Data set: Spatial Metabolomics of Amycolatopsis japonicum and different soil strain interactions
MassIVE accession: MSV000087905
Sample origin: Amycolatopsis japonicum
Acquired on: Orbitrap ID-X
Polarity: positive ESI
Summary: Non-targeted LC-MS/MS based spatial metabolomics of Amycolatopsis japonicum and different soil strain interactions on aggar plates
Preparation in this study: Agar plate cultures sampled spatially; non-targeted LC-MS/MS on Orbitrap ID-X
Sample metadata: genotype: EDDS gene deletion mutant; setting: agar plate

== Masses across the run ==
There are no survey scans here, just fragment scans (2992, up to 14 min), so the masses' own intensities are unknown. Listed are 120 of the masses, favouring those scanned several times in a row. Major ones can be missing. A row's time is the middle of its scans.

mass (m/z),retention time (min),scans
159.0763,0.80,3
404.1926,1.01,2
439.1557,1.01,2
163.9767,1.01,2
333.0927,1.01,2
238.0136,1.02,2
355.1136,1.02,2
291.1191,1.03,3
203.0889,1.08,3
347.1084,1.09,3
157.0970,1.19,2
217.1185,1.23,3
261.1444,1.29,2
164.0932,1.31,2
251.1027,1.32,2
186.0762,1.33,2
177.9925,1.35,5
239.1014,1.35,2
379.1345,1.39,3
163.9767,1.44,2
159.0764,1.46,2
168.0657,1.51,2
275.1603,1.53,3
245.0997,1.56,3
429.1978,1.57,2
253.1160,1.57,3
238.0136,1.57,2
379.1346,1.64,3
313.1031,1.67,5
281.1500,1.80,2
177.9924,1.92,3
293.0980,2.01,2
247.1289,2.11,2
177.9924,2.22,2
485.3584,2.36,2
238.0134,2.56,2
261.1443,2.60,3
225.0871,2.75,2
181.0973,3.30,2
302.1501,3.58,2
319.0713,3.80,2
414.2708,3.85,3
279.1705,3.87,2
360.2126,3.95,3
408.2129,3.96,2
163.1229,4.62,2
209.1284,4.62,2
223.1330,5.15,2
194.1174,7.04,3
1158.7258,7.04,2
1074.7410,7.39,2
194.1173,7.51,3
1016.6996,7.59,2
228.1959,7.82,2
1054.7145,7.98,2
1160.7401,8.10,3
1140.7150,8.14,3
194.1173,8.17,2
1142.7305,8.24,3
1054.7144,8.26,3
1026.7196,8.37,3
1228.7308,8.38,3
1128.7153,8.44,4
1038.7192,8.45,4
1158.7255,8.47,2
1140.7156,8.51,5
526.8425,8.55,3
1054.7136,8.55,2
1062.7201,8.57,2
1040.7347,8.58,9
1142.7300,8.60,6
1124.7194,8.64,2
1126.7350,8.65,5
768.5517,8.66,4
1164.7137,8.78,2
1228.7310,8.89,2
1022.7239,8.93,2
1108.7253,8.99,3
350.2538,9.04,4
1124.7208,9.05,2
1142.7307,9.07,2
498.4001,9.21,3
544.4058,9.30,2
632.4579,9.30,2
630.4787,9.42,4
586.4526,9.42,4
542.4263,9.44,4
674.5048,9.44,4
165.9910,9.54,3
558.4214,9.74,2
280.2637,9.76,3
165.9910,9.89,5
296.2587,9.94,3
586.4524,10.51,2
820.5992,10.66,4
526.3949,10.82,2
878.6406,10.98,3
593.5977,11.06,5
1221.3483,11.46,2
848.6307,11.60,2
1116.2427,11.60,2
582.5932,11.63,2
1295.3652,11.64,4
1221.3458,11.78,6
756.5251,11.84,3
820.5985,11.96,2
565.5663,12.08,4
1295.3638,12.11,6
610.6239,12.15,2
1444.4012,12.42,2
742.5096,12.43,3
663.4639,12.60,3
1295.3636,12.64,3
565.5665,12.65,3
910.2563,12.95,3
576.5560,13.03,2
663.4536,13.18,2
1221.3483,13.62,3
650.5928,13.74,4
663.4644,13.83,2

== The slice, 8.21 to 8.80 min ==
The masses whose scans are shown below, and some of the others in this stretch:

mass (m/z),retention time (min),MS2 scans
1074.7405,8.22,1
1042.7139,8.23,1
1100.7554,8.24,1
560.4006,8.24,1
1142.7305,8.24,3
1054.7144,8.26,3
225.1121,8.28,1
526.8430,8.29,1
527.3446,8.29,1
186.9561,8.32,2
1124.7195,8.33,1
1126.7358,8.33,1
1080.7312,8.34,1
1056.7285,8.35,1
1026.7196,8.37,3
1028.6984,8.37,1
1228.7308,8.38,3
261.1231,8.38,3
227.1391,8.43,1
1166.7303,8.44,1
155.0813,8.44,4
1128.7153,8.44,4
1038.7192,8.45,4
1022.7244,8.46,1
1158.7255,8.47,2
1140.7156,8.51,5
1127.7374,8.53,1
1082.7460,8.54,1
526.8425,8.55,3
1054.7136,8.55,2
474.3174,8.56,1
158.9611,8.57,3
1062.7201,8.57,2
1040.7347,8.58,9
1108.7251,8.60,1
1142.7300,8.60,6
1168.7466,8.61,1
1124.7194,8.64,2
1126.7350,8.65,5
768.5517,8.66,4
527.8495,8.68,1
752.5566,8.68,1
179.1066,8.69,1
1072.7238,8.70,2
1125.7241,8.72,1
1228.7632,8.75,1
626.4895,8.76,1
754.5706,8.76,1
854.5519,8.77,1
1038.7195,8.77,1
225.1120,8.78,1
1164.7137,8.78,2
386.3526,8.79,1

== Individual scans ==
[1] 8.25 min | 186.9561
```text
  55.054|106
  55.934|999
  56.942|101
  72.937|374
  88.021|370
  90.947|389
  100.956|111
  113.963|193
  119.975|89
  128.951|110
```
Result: Likely inorganic or metal-containing ion.

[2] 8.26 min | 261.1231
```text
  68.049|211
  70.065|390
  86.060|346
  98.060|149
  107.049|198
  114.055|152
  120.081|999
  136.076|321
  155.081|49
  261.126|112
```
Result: The ion is C14H17N2O3+.
Annotated peaks:
- 261.126 C14H17N2O3+ precursor
- 155.081 C7H11N2O2+
- 136.076 C8H10NO+
- 120.081 C8H10N+
- 114.055 C5H8NO2+
- 107.049 C7H7O+
- 98.060 C5H8NO+
- 86.060 C4H8NO+
- 70.065 C4H8N+
- 68.049 C4H6N+

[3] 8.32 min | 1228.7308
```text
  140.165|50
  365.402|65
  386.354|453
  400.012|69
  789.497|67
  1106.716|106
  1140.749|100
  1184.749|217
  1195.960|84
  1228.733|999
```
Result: Ion formula probably C62H106N3O21+.
Annotated peaks:
- 1228.733 C62H106N3O21+ precursor
- 1140.749 C60H106N3O17+
- 789.497 C41H73O14+
- 400.012 C14H10NO13+
- 386.354 C27H46O+•

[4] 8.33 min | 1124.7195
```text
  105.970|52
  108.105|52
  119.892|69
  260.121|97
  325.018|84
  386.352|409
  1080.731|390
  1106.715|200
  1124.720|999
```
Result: Tentatively Niphimycin, CNC(=N)NCCCC=CCCCC(C)CC(C)C1OC(=O)C(C)C(O)C=CC(C)C(O)CC(O)C(C)C(O)CCC(C)C(O)CC2(O)OC(CC(OC(=O)CC(=O)O)CC(O)CC(O)C(C)C(O)C=CC=CC1C)CC(O)C2O or a related isomer (C59H103N3O18, [M+H-H2O]+).
Ranked candidates:
- Niphimycin, CNC(=N)NCCCC=CCCCC(C)CC(C)C1OC(=O)C(C)C(O)C=CC(C)C(O)CC(O)C(C)C(O)CCC(C)C(O)CC2(O)OC(CC(OC(=O)CC(=O)O)CC(O)CC(O)C(C)C(O)C=CC=CC1C)CC(O)C2O as [M+H-H2O]+, p=14%
- Amycin A, CN=C(N)NCCCC=CCCCC(C)CC(C)C1OC(=O)C(C)C(O)C=CC(C)C(O)CC(O)C(C)C(O)CCC(C)C(O)CC2(O)OC3CC(CC(O)CC(O)C(C)C(O)C=CC=CC1C)OC(=O)CC(=O)OC2C(O)C3 as [M+H]+, p=4%
- niphimycin C, CN=C(N)NCCCC=CCCCC(C)CC(C)C1OC(=O)C(C)C(O)C=CC(C)C(O)CC(O)C(C)C(O)CCC(C)C(O)CC2(O)OC(CC(O)CC(OC(=O)CC(=O)O)CC(O)C(C)C(O)C=CC=CC1C)CC(O)C2O as [M+H-H2O]+, p=4%
- something else, p=78%
Annotated peaks:
- 1124.720 C59H102N3O17+ precursor
- 1080.731 C58H102N3O15+
- 386.352 C25H44N3+
- 325.018 C13H9O10+

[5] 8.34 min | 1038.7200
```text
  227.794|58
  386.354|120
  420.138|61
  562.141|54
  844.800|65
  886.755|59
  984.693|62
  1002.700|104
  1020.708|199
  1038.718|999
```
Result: Ion formula probably C56H100N3O14+. This ion alone may not settle the call.
Annotated peaks:
- 1038.718 C56H100N3O14+ precursor
- 1020.708 C56H98N3O13+
- 1002.700 C56H96N3O12+
- 984.693 C54H98NO14+
- 386.354 C27H46O+•

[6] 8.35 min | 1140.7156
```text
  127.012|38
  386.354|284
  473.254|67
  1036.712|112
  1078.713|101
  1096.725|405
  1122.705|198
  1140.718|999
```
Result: Neutral losses: H2O to 1122.705, CO2 to 1096.725.

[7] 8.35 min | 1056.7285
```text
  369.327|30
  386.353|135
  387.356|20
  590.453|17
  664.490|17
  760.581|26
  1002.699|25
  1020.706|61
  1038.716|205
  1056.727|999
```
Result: Tentatively Amycin B, CNC(=N)NCCCC=CCCCC(C)CC(C)C1OC(=O)C(C)C(O)C=CC(C)C(O)CC(O)C(C)C(O)CCC(C)C(O)CC2(O)OC(CC(O)CC(O)CC(O)C(C)C(O)C=CC=CC1C)CC(O)C2O or a related isomer (C56H101N3O15, [M+H]+).
Ranked candidates for C56H101N3O15 [M+H]+:
- Amycin B, CNC(=N)NCCCC=CCCCC(C)CC(C)C1OC(=O)C(C)C(O)C=CC(C)C(O)CC(O)C(C)C(O)CCC(C)C(O)CC2(O)OC(CC(O)CC(O)CC(O)C(C)C(O)C=CC=CC1C)CC(O)C2O, p=31%
- CN=C(N)NCCCC=CCCCC(C)CC(C)C1OC(=O)C(C)C(O)C=CC(C)C(O)C(C)C(O)C(C)C(O)CCCC(O)CC2(O)OC(CC(O)CC(O)CC(O)C(C)C(O)C=CC=CC1C)CC(O)C2O, p=14%
- something else, p=55%
Annotated peaks:
- 1056.727 C56H102N3O15+ precursor
- 1038.716 C56H100N3O14+
- 1020.706 C56H98N3O13+
- 1002.699 C56H96N3O12+
- 760.581 C44H78N3O7+
- 664.490 C37H66N3O7+
- 386.353 C25H44N3+
- 369.327 C25H41N2+

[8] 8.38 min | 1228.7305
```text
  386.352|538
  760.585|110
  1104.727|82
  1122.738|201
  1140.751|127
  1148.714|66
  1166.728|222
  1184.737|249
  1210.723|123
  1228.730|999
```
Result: Likely formula C62H105N3O21 ([M+H]+, ion C62H106N3O21+). Class: Carboxylic acids and derivatives.
Ranked candidates for C62H105N3O21 [M+H]+:
- 19-O-malonylniphimycin, CNC(=N)NCCCC=CCCCC(C)CC(C)C1OC(=O)C(C)C(O)C=CC(C)C(O)CC(O)C(C)C(O)CCC(C)C(O)CC2(O)OC(CC(OC(=O)CC(=O)O)CC(O)CC(O)C(C)C(O)C=CC=CC1C)CC(OC(=O)CC(=O)O)C2O, p=21%
- Niphimycin E, CNC(=N)NCCCC=CCCCC(C)CC(C)C1OC(=O)C(C)C(O)C=CC(C)C(O)CC(O)C(C)C(O)CCC(C)C(OC(=O)CC(=O)O)CC2(O)OC(CC(OC(=O)CC(=O)O)CC(O)CC(O)C(C)C(O)C=CC=CC1C)CC(O)C2O, p=8%
- Niphimycin D, CN=C(N)NCCCC=CCCCC(C)CC(C)C1OC(=O)C(C)C(O)C=CC(C)C(O)CC(O)C(C)C(O)CCC(C)C(O)CC2(O)OC(CC(O)CC(OC(=O)CC(=O)O)CC(O)C(C)C(O)C=CC=CC1C)CC(OC(=O)CC(=O)O)C2O, p=7%
- CNC(=N)NCCCC=CCCCC(C)CC(C)C1OC(=O)C(C)C(O)C=CC(C)C(O)CC(O)C(C)C(O)CCC(C)C(O)CC2(O)OC(CC(OC(=O)CC(=O)O)CC(O)CC(O)C(C)C(O)C=CC=CC1C)CC(O)C2OC(=O)CC(=O)O, p=6%
- something else, p=58%
Annotated peaks:
- 1228.730 C62H106N3O21+ precursor
- 1210.723 C62H104N3O20+
- 1184.737 C61H106N3O19+
- 1166.728 C61H104N3O18+
- 1140.751 C60H106N3O17+
- 1122.738 C60H104N3O16+
- 1104.727 C60H102N3O15+
- 760.585 C49H78NO5+
- 386.352 C25H44N3+

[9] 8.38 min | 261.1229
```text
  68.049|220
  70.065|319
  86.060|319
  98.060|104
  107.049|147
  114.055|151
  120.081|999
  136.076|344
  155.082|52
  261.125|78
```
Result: Likely formula C14H16N2O3 ([M+H]+, ion C14H17N2O3+). Class: Carboxylic acids and derivatives.
Annotated peaks:
- 261.125 C14H17N2O3+ precursor
- 155.082 C7H11N2O2+
- 136.076 C8H10NO+
- 120.081 C8H10N+
- 114.055 C5H8NO2+
- 107.049 C7H7O+
- 98.060 C5H8NO+
- 86.060 C4H8NO+
- 70.065 C4H8N+
- 68.049 C4H6N+

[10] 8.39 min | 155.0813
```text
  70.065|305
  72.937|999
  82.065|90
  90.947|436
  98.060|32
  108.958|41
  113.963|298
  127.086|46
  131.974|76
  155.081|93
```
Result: Ion formula probably C7H11N2O2+. Some main peaks are unassigned, so the spectrum may be mixed.

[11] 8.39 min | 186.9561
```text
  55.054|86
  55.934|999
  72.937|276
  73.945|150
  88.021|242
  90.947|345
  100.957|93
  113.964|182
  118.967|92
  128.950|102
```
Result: Likely inorganic or metal-containing ion.

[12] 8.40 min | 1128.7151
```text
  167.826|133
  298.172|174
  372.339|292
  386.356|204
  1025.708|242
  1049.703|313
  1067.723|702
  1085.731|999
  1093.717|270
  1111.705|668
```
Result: Ion formula probably C58H102N3O18+. This scan alone may not settle the call.

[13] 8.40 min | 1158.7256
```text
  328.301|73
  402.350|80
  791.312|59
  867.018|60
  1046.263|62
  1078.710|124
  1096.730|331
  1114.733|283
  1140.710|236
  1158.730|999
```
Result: Neutral losses: H2O to 1140.710, CO2 to 1114.733.

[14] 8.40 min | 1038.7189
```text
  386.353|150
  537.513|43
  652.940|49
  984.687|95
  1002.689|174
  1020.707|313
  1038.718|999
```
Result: Ion formula probably C56H100N3O14+. This ion alone may not settle the call.
Annotated peaks:
- 1038.718 C56H100N3O14+ precursor
- 1020.707 C56H98N3O13+
- 984.687 C56H94N3O11+

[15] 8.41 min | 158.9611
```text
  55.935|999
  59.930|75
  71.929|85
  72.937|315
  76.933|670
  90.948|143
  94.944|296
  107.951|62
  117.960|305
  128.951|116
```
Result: Likely inorganic or metal-containing ion.

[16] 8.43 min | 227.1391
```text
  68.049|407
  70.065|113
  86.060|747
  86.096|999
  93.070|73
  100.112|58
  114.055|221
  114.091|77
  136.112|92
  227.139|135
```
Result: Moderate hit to cyclo(L-Leu-L-4-Hyp), C1(CC(C)C)NC(=O)C2CC(O)CN2C1=O; C11H18N2O3 as [M+H]+. The formula is firmer than the structure.
Annotated peaks:
- 227.139 C11H19N2O3+ precursor
- 136.112 C9H14N+
- 114.091 C6H12NO+
- 114.055 C5H8NO2+
- 93.070 C7H9+
- 86.096 C5H12N+
- 86.060 C4H8NO+
- 70.065 C4H8N+
- 68.049 C4H6N+

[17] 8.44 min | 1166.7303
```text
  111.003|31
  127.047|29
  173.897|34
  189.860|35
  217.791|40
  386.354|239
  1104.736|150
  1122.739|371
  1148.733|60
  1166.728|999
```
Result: Ion formula probably C59H105N3NaO18+.
Annotated peaks:
- 1166.728 C59H105N3NaO18+ precursor
- 1122.739 C58H105N3NaO16+
- 127.047 C3H8N2NaO2+

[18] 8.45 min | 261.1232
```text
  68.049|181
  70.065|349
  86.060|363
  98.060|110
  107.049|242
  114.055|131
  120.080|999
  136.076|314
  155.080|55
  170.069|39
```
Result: The ion is C14H17N2O3+. Class: Carboxylic acids and derivatives.
Annotated peaks:
- 155.080 C7H11N2O2+
- 136.076 C8H10NO+
- 120.080 C8H10N+
- 114.055 C5H8NO2+
- 107.049 C7H7O+
- 98.060 C5H8NO+
- 86.060 C4H8NO+
- 70.065 C4H8N+
- 68.049 C4H6N+

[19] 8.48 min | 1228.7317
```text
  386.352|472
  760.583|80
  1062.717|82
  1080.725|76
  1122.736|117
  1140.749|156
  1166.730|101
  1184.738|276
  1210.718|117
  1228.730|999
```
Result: Likely formula C62H105N3O21 ([M+H]+, ion C62H106N3O21+).
Ranked candidates for C62H105N3O21 [M+H]+:
- 19-O-malonylniphimycin, CNC(=N)NCCCC=CCCCC(C)CC(C)C1OC(=O)C(C)C(O)C=CC(C)C(O)CC(O)C(C)C(O)CCC(C)C(O)CC2(O)OC(CC(OC(=O)CC(=O)O)CC(O)CC(O)C(C)C(O)C=CC=CC1C)CC(OC(=O)CC(=O)O)C2O, p=21%
- Niphimycin E, CNC(=N)NCCCC=CCCCC(C)CC(C)C1OC(=O)C(C)C(O)C=CC(C)C(O)CC(O)C(C)C(O)CCC(C)C(OC(=O)CC(=O)O)CC2(O)OC(CC(OC(=O)CC(=O)O)CC(O)CC(O)C(C)C(O)C=CC=CC1C)CC(O)C2O, p=8%
- Niphimycin D, CN=C(N)NCCCC=CCCCC(C)CC(C)C1OC(=O)C(C)C(O)C=CC(C)C(O)CC(O)C(C)C(O)CCC(C)C(O)CC2(O)OC(CC(O)CC(OC(=O)CC(=O)O)CC(O)C(C)C(O)C=CC=CC1C)CC(OC(=O)CC(=O)O)C2O, p=7%
- CNC(=N)NCCCC=CCCCC(C)CC(C)C1OC(=O)C(C)C(O)C=CC(C)C(O)CC(O)C(C)C(O)CCC(C)C(O)CC2(O)OC(CC(OC(=O)CC(=O)O)CC(O)CC(O)C(C)C(O)C=CC=CC1C)CC(O)C2OC(=O)CC(=O)O, p=6%
- something else, p=58%
Annotated peaks:
- 1228.730 C62H106N3O21+ precursor
- 1210.718 C62H104N3O20+
- 1184.738 C61H106N3O19+
- 1166.730 C61H104N3O18+
- 1140.749 C60H106N3O17+
- 386.352 C25H44N3+

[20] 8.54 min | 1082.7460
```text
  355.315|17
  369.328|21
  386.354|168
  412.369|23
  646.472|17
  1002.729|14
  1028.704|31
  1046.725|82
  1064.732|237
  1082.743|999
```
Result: Neutral losses: H2O to 1064.732, 2 H2O to 1046.725.

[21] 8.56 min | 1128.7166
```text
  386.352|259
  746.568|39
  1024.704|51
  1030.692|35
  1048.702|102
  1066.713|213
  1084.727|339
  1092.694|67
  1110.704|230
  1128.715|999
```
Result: Likely formula C58H101N3O18 ([M+H]+, ion C58H102N3O18+).
Annotated peaks:
- 1128.715 C58H102N3O18+ precursor
- 1110.704 C58H100N3O17+
- 1092.694 C58H98N3O16+
- 1084.727 C57H102N3O16+
- 1066.713 C57H100N3O15+
- 1048.702 C57H98N3O14+
- 1030.692 C57H96N3O13+
- 1024.704 C55H98N3O14+
- 746.568 C43H76N3O7+
- 386.352 C25H44N3+

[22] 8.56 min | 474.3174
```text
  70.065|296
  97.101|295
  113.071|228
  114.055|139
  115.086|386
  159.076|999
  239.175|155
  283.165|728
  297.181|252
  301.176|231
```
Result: Likely formula C23H43N3O7 ([M+H]+, ion C23H44N3O7+).
Annotated peaks:
- 301.176 C14H25N2O5+
- 297.181 C15H25N2O4+
- 283.165 C14H23N2O4+
- 239.175 C13H23N2O2+
- 159.076 C6H11N2O3+
- 115.086 C5H11N2O+
- 114.055 C5H8NO2+
- 113.071 C5H9N2O+
- 97.101 C7H13+
- 70.065 C4H8N+

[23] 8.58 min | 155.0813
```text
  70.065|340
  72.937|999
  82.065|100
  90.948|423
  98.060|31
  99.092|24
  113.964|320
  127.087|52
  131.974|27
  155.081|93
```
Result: Ion formula probably C7H11N2O2+. Some main peaks are unassigned, so the spectrum may be mixed.

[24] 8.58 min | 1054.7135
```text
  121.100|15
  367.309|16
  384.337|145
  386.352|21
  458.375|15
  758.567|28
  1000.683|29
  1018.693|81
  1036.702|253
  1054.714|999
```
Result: Neutral losses: H2O to 1036.702. Fragments with one fitting formula: 121.100 C9H13+.

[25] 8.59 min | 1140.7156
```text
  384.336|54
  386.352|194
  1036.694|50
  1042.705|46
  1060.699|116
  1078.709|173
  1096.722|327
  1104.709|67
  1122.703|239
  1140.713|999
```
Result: Neutral losses: H2O to 1122.703, CO2 to 1096.722.

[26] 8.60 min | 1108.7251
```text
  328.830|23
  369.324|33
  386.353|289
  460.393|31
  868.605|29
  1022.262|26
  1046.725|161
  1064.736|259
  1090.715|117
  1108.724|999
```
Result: Neutral losses: H2O to 1090.715.

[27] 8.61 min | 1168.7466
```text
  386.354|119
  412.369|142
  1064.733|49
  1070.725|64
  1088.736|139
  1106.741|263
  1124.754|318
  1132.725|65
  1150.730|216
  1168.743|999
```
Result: Ion formula probably C61H106N3O18+.
Annotated peaks:
- 1168.743 C61H106N3O18+ precursor
- 1150.730 C61H104N3O17+
- 1132.725 C61H102N3O16+
- 1124.754 C60H106N3O16+
- 1088.736 C60H102N3O14+
- 1064.733 C58H102N3O14+

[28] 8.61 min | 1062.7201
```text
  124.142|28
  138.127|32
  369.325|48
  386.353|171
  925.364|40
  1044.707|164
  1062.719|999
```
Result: Likely formula C58H99N3O14 ([M+H]+, ion C58H100N3O14+).
Ranked candidates for C58H99N3O14 [M+H]+:
- CNC(COC)C(=O)OC1CC=CC=CC(=O)OC(C(C)C(O)C(C)CCC(OC(=O)C(C)N(C)C)C(C)C(OC(C)=O)C(C)C=CN(C)C=O)CC=CC(OC)CC(C)CC=C(C)C(OC)CCC(C)C(O)C1C, p=36%
- CNC(C)C(=O)OC(CCC(C)C(O)C(C)C1CC=CC(OC)CC(C)CC=C(C)C(OC)CCC(C)C(O)C(C)C(OC(=O)C(COC)N(C)C)CC=CC=CC(=O)O1)C(C)C(OC(C)=O)C(C)C=CN(C)C=O, p=13%
- COCC(C(=O)OC1CC=CC=CC(=O)OC(C(C)C(O)C(C)CCC(OC(=O)CN(C)C)C(C)C(OC(C)=O)C(C)C=CN(C)C=O)CC=CC(OC)CC(C)CC=C(C)C(OC)CCC(C)C(O)C1C)N(C)C, p=13%
- CNC(COC)C(=O)OC1C(C)CCC(OC)C(C)=CCC(C)CC(OC)C=CCC(C(C)C(O)C(C)CCC(OC(=O)C(C)N(C)C)C(C)C(OC(C)=O)C(C)C=CN(C)C=O)OC(=O)C=CC=CCC(O)C1C, p=9%
- something else, p=29%
Annotated peaks:
- 1062.719 C58H100N3O14+ precursor
- 1044.707 C58H98N3O13+
- 369.325 C25H41N2+
- 138.127 C9H16N+

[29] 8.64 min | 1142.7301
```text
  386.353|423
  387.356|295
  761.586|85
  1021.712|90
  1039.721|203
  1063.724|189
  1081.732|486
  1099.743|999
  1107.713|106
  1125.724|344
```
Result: Likely formula C59H103N3O18 ([M+H]+, ion C59H104N3O18+). Class: Macrolides and analogues.
Ranked candidates for C59H103N3O18 [M+H]+:
- Niphimycin, CNC(=N)NCCCC=CCCCC(C)CC(C)C1OC(=O)C(C)C(O)C=CC(C)C(O)CC(O)C(C)C(O)CCC(C)C(O)CC2(O)OC(CC(OC(=O)CC(=O)O)CC(O)CC(O)C(C)C(O)C=CC=CC1C)CC(O)C2O, p=29%
- niphimycin C, CN=C(N)NCCCC=CCCCC(C)CC(C)C1OC(=O)C(C)C(O)C=CC(C)C(O)CC(O)C(C)C(O)CCC(C)C(O)CC2(O)OC(CC(O)CC(OC(=O)CC(=O)O)CC(O)C(C)C(O)C=CC=CC1C)CC(O)C2O, p=20%
- Scopafungin, CC(CCCC=CCCCN(C)C(=N)N)CC(C)C1OC(=O)C(C)C(O)C=CC(C)C(O)C(C)C(O)C(C)C(O)CCCC(O)CC2(O)OC(CC(OC(=O)CC(=O)O)CC(O)CC(O)C(C)C(O)C=CC=CC1C)CC(O)C2O, p=9%
- CC(CCCC=CCCCN(C)C(=N)N)CC(C)C1OC(=O)C(C)C(O)C=CC(C)C(O)CC(O)C(C)C(O)CCC(C)C(O)CC2(O)OC(CC(OC(=O)CC(=O)O)CC(O)CC(O)C(C)C(O)C=CC=CC1C)CC(O)C2O, p=5%
- something else, p=37%
Annotated peaks:
- 1125.724 C59H103N3O17+•
- 1107.713 C59H101N3O16+•
- 1081.732 C58H103N3O15+•
- 1021.712 C53H101N2O16+
- 761.586 C41H81N2O10+
- 387.356 C22H47N2O3+
- 386.353 C25H44N3+

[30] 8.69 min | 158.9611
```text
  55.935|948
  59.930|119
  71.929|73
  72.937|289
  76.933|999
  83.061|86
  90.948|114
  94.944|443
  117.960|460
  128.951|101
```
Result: Likely inorganic or metal-containing ion.

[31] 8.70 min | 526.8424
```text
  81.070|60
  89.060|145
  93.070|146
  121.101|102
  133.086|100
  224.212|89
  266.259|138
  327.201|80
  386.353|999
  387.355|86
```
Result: Fragments with one fitting formula: 133.086 C6H13O3+, 121.101 C9H13+, 93.070 C7H9+, 89.060 C4H9O2+, 81.070 C6H9+.

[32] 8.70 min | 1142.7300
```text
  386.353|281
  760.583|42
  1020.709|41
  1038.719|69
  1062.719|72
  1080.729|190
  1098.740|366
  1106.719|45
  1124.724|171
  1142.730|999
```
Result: Tentatively Niphimycin, CNC(=N)NCCCC=CCCCC(C)CC(C)C1OC(=O)C(C)C(O)C=CC(C)C(O)CC(O)C(C)C(O)CCC(C)C(O)CC2(O)OC(CC(OC(=O)CC(=O)O)CC(O)CC(O)C(C)C(O)C=CC=CC1C)CC(O)C2O or a related isomer (C59H103N3O18, [M+H]+). Class: Macrolides and analogues.
Ranked candidates for C59H103N3O18 [M+H]+:
- Niphimycin, CNC(=N)NCCCC=CCCCC(C)CC(C)C1OC(=O)C(C)C(O)C=CC(C)C(O)CC(O)C(C)C(O)CCC(C)C(O)CC2(O)OC(CC(OC(=O)CC(=O)O)CC(O)CC(O)C(C)C(O)C=CC=CC1C)CC(O)C2O, p=24%
- Scopafungin, CC(CCCC=CCCCN(C)C(=N)N)CC(C)C1OC(=O)C(C)C(O)C=CC(C)C(O)C(C)C(O)C(C)C(O)CCCC(O)CC2(O)OC(CC(OC(=O)CC(=O)O)CC(O)CC(O)C(C)C(O)C=CC=CC1C)CC(O)C2O, p=19%
- niphimycin C, CN=C(N)NCCCC=CCCCC(C)CC(C)C1OC(=O)C(C)C(O)C=CC(C)C(O)CC(O)C(C)C(O)CCC(C)C(O)CC2(O)OC(CC(O)CC(OC(=O)CC(=O)O)CC(O)C(C)C(O)C=CC=CC1C)CC(O)C2O, p=13%
- something else, p=44%
Annotated peaks:
- 1142.730 C59H104N3O18+ precursor
- 1098.740 C58H104N3O16+
- 1080.729 C58H102N3O15+
- 1062.719 C58H100N3O14+
- 1038.719 C56H100N3O14+
- 760.583 C44H78N3O7+
- 386.353 C25H44N3+

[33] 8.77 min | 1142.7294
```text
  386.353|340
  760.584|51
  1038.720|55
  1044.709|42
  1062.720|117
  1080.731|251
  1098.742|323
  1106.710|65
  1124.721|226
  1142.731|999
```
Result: Tentatively Niphimycin, CNC(=N)NCCCC=CCCCC(C)CC(C)C1OC(=O)C(C)C(O)C=CC(C)C(O)CC(O)C(C)C(O)CCC(C)C(O)CC2(O)OC(CC(OC(=O)CC(=O)O)CC(O)CC(O)C(C)C(O)C=CC=CC1C)CC(O)C2O or a related isomer (C59H103N3O18, [M+H]+).
Ranked candidates for C59H103N3O18 [M+H]+:
- Niphimycin, CNC(=N)NCCCC=CCCCC(C)CC(C)C1OC(=O)C(C)C(O)C=CC(C)C(O)CC(O)C(C)C(O)CCC(C)C(O)CC2(O)OC(CC(OC(=O)CC(=O)O)CC(O)CC(O)C(C)C(O)C=CC=CC1C)CC(O)C2O, p=24%
- Scopafungin, CC(CCCC=CCCCN(C)C(=N)N)CC(C)C1OC(=O)C(C)C(O)C=CC(C)C(O)C(C)C(O)C(C)C(O)CCCC(O)CC2(O)OC(CC(OC(=O)CC(=O)O)CC(O)CC(O)C(C)C(O)C=CC=CC1C)CC(O)C2O, p=19%
- niphimycin C, CN=C(N)NCCCC=CCCCC(C)CC(C)C1OC(=O)C(C)C(O)C=CC(C)C(O)CC(O)C(C)C(O)CCC(C)C(O)CC2(O)OC(CC(O)CC(OC(=O)CC(=O)O)CC(O)C(C)C(O)C=CC=CC1C)CC(O)C2O, p=13%
- something else, p=44%
Annotated peaks:
- 1142.731 C59H104N3O18+ precursor
- 1124.721 C59H102N3O17+
- 1106.710 C59H100N3O16+
- 1098.742 C58H104N3O16+
- 1080.731 C58H102N3O15+
- 1062.720 C58H100N3O14+
- 1038.720 C56H100N3O14+
- 760.584 C44H78N3O7+
- 386.353 C25H44N3+

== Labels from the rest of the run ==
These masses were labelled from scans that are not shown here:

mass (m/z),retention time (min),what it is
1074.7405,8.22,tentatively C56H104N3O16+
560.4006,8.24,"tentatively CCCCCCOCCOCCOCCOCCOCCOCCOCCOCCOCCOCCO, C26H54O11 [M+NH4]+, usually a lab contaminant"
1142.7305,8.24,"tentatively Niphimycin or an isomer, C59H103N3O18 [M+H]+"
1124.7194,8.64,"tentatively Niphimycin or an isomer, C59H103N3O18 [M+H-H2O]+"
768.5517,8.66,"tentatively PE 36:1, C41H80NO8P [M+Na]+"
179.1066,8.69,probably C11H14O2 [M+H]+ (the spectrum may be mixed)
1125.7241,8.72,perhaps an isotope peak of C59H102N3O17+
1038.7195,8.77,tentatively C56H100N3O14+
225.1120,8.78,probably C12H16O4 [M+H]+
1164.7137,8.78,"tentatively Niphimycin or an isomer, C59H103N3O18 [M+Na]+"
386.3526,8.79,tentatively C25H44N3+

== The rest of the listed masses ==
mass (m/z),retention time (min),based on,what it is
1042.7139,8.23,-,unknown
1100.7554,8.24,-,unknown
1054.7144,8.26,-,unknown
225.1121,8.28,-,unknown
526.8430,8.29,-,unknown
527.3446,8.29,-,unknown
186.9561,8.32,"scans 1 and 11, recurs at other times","probably an inorganic or metal-containing ion (perhaps background, or a peak's tail)"
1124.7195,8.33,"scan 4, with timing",probably [M+H-H2O]+ of the molecule that gives 1142.7305 (tentatively Niphimycin or an isomer)
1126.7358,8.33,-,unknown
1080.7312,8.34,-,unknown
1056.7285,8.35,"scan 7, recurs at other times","tentatively Amycin B or an isomer, C56H101N3O15 [M+H]+ (perhaps background, or a peak's tail)"
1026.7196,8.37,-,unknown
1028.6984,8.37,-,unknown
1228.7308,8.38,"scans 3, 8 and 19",probably C62H105N3O21 [M+H]+
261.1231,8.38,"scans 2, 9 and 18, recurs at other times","probably C14H16N2O3 [M+H]+ (perhaps background, or a peak's tail)"
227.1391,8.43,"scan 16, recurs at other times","tentatively cyclo(L-Leu-L-4-Hyp) or an isomer, C11H18N2O3 [M+H]+ (perhaps background, or a peak's tail)"
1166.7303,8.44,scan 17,tentatively C59H105N3NaO18+
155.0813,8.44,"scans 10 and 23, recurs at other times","tentatively C7H11N2O2+ (the spectrum may be mixed) (perhaps background, or a peak's tail)"
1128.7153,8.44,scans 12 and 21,probably C58H101N3O18 [M+H]+
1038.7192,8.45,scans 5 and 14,tentatively C56H100N3O14+
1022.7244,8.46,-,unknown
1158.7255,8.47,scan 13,unknown
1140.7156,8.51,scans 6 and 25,unknown
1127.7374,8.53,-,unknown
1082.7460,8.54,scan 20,unknown
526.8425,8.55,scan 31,unknown
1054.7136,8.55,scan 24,unknown
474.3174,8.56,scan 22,probably C23H43N3O7 [M+H]+
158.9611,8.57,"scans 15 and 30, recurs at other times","probably an inorganic or metal-containing ion (perhaps background, or a peak's tail)"
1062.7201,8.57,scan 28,probably C58H99N3O14 [M+H]+
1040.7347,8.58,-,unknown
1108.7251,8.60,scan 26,unknown
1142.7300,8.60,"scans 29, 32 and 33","tentatively Niphimycin or an isomer, C59H103N3O18 [M+H]+"
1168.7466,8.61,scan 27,tentatively C61H106N3O18+
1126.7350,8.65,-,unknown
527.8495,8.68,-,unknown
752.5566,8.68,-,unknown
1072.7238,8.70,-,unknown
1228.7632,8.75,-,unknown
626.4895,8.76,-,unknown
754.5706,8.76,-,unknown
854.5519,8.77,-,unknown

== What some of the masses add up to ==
- At 8.24 min, 2 masses probably come from one molecule, tentatively Niphimycin or an isomer (C59H103N3O18): 1142.7305 [M+H]+ and 1124.7195 [M+H-H2O]+.